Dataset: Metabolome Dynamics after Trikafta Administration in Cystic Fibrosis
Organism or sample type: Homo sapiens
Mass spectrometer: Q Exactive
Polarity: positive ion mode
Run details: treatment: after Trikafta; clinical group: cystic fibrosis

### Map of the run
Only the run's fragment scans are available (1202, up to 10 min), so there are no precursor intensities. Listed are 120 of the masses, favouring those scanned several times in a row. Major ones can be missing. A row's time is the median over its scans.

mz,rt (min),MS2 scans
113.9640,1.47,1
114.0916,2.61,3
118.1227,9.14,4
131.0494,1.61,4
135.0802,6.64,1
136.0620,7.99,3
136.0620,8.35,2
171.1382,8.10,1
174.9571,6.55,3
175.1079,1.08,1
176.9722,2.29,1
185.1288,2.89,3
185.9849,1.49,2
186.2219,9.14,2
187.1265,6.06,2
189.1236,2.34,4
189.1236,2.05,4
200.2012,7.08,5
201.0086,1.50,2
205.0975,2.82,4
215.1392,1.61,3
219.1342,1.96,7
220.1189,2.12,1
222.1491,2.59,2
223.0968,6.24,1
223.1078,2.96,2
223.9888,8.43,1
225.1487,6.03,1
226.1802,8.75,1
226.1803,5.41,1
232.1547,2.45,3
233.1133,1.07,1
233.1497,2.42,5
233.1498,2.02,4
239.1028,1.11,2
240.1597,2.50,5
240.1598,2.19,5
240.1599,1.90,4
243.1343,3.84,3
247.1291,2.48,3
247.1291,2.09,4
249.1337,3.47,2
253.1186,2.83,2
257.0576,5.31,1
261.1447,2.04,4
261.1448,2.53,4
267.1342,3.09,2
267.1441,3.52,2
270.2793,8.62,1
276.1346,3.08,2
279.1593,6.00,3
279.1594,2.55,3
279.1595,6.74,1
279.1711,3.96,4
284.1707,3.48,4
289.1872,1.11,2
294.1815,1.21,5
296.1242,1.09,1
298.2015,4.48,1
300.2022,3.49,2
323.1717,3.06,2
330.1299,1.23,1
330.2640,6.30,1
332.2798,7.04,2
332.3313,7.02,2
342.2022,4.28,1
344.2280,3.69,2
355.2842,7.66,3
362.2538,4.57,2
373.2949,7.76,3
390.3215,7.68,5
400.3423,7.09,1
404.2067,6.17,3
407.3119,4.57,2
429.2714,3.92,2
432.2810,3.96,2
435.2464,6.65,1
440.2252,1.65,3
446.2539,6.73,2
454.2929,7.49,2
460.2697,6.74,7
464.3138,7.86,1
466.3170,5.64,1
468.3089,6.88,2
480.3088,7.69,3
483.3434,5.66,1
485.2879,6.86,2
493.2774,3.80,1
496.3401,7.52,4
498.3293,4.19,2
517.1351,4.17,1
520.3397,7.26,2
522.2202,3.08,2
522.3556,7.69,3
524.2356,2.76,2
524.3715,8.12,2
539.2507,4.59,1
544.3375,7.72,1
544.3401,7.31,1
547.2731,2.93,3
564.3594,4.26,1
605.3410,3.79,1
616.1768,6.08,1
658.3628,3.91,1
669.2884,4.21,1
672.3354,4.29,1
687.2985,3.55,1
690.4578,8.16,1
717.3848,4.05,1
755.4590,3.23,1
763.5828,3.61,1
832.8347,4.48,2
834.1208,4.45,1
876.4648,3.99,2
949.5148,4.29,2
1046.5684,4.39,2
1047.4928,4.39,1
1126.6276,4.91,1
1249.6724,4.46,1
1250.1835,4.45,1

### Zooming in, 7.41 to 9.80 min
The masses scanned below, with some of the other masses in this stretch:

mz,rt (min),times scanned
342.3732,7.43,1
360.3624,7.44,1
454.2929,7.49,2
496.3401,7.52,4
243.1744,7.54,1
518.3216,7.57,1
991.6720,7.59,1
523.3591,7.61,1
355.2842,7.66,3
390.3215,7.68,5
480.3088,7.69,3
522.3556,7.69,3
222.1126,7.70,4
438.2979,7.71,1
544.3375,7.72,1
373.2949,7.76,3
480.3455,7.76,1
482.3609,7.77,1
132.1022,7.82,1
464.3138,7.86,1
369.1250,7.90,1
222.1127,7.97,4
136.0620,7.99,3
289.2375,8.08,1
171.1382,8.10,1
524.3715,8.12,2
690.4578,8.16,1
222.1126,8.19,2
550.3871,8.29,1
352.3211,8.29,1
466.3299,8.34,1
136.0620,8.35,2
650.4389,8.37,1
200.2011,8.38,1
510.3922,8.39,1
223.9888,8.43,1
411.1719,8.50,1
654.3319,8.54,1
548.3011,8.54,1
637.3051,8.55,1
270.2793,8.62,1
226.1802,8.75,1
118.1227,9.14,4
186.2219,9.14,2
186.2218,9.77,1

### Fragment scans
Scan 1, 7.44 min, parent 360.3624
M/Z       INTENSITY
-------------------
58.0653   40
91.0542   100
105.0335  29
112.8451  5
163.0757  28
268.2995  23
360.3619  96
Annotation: Cetalkonium, CCCCCCCCCCCCCCCC[N+](C)(C)Cc1ccccc1 or a close isomer (C25H46N, [M]+).

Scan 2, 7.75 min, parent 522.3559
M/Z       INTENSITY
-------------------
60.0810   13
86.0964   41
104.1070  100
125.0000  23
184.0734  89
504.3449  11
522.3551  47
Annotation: Fragments are those of a lysophosphatidylcholine. Mass fits LPC 18:1, C26H52NO7P, as [M+H]+.

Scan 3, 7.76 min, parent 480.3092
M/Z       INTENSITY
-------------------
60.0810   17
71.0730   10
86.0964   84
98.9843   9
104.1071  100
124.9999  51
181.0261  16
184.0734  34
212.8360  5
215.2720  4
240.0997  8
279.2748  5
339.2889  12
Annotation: The ion is C23H47NO7P+.

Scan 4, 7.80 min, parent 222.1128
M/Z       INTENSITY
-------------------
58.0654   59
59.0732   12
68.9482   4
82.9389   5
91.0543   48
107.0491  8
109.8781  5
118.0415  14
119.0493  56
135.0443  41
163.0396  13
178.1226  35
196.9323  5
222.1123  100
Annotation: The ion is C12H16NO3+.

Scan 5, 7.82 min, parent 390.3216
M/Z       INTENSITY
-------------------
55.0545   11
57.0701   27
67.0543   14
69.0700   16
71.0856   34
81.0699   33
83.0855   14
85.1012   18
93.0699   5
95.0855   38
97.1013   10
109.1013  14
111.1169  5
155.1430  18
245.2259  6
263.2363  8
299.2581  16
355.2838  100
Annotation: Mass differences fit H2O + NH3 to 355.2838, C3H9NO2 to 299.2581. A weak lead: MG 18:1;O, C21H40O5, [M+NH4]+.

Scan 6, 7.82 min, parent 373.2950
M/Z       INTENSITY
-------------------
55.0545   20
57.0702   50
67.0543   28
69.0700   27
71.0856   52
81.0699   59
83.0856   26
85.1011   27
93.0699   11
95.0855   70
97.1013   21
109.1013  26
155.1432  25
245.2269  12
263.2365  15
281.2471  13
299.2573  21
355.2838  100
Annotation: Elutes with scan 5, and the two masses fit one molecule, C21H40O5, as [M+NH4]+ there and [M+H]+ here. Lipid MG 18:1;O (C21H40O5, [M+H]+); chains and positions are not fixed.

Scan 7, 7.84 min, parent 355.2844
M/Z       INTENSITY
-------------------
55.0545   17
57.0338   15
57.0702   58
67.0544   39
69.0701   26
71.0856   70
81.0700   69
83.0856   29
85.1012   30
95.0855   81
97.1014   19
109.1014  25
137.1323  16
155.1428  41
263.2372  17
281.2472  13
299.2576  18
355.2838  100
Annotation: Comes out with scan 5, and the two masses fit one molecule, C21H40O5, as [M+NH4]+ there and [M+H-H2O]+ here. So this ion is probably C21H39O4+.

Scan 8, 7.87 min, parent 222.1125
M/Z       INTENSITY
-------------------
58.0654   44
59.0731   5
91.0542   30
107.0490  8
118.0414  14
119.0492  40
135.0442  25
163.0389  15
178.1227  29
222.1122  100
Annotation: The ion is C12H16NO3+.

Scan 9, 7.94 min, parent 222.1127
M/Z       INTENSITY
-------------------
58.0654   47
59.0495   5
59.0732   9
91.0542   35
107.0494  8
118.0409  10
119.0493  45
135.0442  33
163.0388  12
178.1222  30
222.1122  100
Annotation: The ion is C12H16NO3+.

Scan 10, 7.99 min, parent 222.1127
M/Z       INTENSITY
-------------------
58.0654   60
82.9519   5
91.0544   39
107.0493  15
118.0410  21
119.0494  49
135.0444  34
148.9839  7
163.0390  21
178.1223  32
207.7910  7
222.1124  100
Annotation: The ion is C12H16NO3+.

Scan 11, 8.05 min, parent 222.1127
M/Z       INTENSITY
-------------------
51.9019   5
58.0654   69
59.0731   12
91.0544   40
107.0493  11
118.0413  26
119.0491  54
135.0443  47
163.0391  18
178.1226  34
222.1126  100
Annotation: The ion is C12H16NO3+.

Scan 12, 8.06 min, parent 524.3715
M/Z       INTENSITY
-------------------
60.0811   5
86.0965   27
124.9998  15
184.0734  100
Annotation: Level 3: LPC 18:0 | C26H54NO7P | [M+H]+.

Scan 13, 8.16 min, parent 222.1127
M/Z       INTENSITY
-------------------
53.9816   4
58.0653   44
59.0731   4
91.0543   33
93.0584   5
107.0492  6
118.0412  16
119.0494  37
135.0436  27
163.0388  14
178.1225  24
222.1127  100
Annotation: The ion is C12H16NO3+.

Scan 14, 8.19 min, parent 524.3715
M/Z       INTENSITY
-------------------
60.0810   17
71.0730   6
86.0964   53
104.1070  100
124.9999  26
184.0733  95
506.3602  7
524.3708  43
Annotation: Fragments are those of a lysophosphatidylcholine. Mass fits LPC 18:0, C26H54NO7P, as [M+H]+.

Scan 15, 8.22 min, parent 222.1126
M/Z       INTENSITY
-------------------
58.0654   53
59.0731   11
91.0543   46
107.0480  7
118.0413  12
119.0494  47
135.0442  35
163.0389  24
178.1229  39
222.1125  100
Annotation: The ion is C12H16NO3+.

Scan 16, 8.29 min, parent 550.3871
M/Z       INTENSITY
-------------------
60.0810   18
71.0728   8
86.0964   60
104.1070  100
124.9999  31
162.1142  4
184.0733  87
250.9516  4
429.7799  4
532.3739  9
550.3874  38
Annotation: Fragments are those of a lysophosphatidylcholine. Mass fits LPC 20:1, C28H56NO7P, as [M+H]+. Double-bond position and branching are not determined.

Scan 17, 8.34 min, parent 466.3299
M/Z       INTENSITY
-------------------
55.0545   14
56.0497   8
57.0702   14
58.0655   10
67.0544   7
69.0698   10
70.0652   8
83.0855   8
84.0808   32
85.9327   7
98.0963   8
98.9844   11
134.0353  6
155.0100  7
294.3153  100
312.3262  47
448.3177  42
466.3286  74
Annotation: Ion C23H49NO6P+, likely [M+H]+ of C23H48NO6P; structure open. Likely class: Glycerophospholipids.

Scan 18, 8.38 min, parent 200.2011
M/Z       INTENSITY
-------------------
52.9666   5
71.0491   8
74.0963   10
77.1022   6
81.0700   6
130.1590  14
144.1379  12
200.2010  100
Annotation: Ion C12H26NO+, likely [M+H]+ of C12H25NO; structure open.
Ranked candidates for C12H25NO [M+H]+: N,N-dibutylbutanamide, CCCCN(CCCC)C(=O)CCC 0.19; other 0.81

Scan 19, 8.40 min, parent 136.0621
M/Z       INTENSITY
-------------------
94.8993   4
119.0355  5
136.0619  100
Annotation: The ion is C5H6N5+.

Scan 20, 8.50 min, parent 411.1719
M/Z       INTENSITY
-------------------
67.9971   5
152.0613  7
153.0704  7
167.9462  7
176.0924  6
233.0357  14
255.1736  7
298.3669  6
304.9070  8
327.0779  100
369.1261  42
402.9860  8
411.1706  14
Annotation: [M+H]+ of C24H27O4P; probably Bis(2-isopropylphenyl) phenyl phosphate, CC(C)c1ccccc1OP(=O)(Oc1ccccc1)Oc1ccccc1C(C)C or a near isomer.
Ranked candidates for C24H27O4P [M+H]+: Bis(2-isopropylphenyl) phenyl phosphate, CC(C)c1ccccc1OP(=O)(Oc1ccccc1)Oc1ccccc1C(C)C 0.36; other 0.64

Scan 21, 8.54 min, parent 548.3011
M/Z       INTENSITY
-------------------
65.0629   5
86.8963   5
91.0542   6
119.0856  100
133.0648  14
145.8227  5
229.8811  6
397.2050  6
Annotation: Small ions: 119.0856 C9H11+, 91.0542 C7H7+. Tentative formulas, best first: C33H42NO6+, score 0.67. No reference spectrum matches.

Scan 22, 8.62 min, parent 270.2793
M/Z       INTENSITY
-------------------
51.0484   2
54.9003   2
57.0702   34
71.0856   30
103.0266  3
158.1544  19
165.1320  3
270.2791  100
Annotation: Ion C17H36NO+, likely [M+H]+ of C17H35NO; structure open.
Ranked candidates for C17H35NO [M+H]+: N,N-bis(2-ethylhexyl)formamide, CCCCC(CC)CN(C=O)CC(CC)CCCC 0.28; N,N-dioctylformamide, CCCCCCCCN(C=O)CCCCCCCC 0.06; N-octylnonanamide, CCCCCCCCNC(=O)CCCCCCCC 0.04; other 0.62

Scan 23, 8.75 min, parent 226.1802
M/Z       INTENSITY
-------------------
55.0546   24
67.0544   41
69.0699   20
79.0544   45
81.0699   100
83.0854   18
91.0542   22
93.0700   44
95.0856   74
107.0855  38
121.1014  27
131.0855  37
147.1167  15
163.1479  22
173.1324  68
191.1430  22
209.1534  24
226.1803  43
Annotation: The ion is C13H24NO2+.

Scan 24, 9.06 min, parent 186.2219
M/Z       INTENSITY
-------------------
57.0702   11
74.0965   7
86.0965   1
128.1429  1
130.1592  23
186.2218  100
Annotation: Neutral formula C12H27N ([M+H]+); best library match Tributylamine, SMILES CCCCN(CCCC)CCCC.

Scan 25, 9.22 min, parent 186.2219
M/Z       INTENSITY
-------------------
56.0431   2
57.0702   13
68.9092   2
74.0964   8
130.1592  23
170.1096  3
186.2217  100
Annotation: The ion is C12H28N+.

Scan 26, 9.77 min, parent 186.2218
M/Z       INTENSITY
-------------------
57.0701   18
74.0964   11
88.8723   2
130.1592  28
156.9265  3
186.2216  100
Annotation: The ion is C12H28N+. Likely class: Organonitrogen compounds.

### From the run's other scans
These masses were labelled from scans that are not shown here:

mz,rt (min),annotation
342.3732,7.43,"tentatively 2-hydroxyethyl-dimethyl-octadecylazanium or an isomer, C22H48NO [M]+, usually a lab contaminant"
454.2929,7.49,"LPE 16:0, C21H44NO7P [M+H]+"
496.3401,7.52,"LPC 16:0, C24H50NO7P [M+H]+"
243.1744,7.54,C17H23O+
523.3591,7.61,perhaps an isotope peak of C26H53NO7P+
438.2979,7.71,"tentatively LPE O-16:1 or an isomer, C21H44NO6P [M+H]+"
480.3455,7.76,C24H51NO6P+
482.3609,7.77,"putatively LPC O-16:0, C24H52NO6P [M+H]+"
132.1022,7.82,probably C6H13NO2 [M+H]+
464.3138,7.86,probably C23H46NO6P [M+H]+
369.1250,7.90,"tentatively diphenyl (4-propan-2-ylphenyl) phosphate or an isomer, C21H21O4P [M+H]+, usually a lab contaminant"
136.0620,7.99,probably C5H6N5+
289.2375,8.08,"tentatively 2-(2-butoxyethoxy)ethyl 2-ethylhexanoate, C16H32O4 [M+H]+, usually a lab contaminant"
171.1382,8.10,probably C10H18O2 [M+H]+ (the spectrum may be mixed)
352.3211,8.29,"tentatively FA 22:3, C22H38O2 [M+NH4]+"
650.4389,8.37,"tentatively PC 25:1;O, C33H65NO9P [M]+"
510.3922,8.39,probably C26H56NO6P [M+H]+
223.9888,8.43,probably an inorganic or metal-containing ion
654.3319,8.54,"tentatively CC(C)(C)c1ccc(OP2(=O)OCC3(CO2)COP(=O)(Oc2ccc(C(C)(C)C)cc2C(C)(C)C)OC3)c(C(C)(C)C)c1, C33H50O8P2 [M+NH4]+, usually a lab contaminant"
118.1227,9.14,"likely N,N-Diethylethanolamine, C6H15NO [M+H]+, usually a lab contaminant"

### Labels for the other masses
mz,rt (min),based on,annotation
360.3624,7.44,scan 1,"Cetalkonium or an isomer, C25H46N [M]+, usually a lab contaminant"
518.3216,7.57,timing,probably [M+Na]+ of the molecule that gives 496.3401 (LPC 16:0)
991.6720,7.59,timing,probably [2M+H]+ of the molecule that gives 496.3401 (LPC 16:0)
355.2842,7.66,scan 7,C21H39O4+
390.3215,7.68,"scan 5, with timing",probably [M+NH4]+ of the molecule that gives 373.2949 (MG 18:1;O)
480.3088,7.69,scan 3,C23H47NO7P+
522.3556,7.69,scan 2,"LPC 18:1, C26H52NO7P [M+H]+"
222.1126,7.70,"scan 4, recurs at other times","C12H16NO3+ (perhaps background, or a peak's tail)"
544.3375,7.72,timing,probably [M+Na]+ of the molecule that gives 522.3556 (LPC 18:1)
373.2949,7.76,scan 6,"MG 18:1;O, C21H40O5 [M+H]+"
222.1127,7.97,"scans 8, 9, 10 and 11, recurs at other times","C12H16NO3+ (perhaps background, or a peak's tail)"
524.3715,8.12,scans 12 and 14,"LPC 18:0, C26H54NO7P [M+H]+"
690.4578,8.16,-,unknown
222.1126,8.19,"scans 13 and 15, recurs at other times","C12H16NO3+ (perhaps background, or a peak's tail)"
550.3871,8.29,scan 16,"LPC 20:1, C28H56NO7P [M+H]+"
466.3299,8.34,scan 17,probably C23H48NO6P [M+H]+
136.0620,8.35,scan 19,C5H6N5+
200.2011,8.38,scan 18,probably C12H25NO [M+H]+
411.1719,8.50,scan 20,"likely Bis(2-isopropylphenyl) phenyl phosphate or an isomer, C24H27O4P [M+H]+, usually a lab contaminant"
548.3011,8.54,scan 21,unknown
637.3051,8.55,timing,"probably [M+H]+ of the molecule that gives 654.3319 (C33H50O8P2), usually a lab contaminant"
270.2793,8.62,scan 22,probably C17H35NO [M+H]+
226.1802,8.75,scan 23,C13H24NO2+
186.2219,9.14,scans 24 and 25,"putatively Tributylamine, C12H27N [M+H]+, usually a lab contaminant"
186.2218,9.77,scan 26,C12H28N+

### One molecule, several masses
- At 7.52 min, 3 masses probably come from one molecule, LPC 16:0 (C24H50NO7P): 496.3401 [M+H]+, 518.3216 [M+Na]+ and 991.6720 [2M+H]+.
- At 7.69 min, 2 masses probably come from one molecule, LPC 18:1 (C26H52NO7P): 522.3556 [M+H]+ and 544.3375 [M+Na]+.
- At 7.76 min, 2 masses probably come from one molecule, MG 18:1;O (C21H40O5): 373.2949 [M+H]+ and 390.3215 [M+NH4]+.
- At 8.54 min, 2 masses probably come from one molecule, tentatively CC(C)(C)c1ccc(OP2(=O)OCC3(CO2)COP(=O)(Oc2ccc(C(C)(C)C)cc2C(C)(C)C)OC3)c(C(C)(C)C)c1 (C33H50O8P2), usually a lab contaminant: 654.3319 [M+NH4]+ and 637.3051 [M+H]+.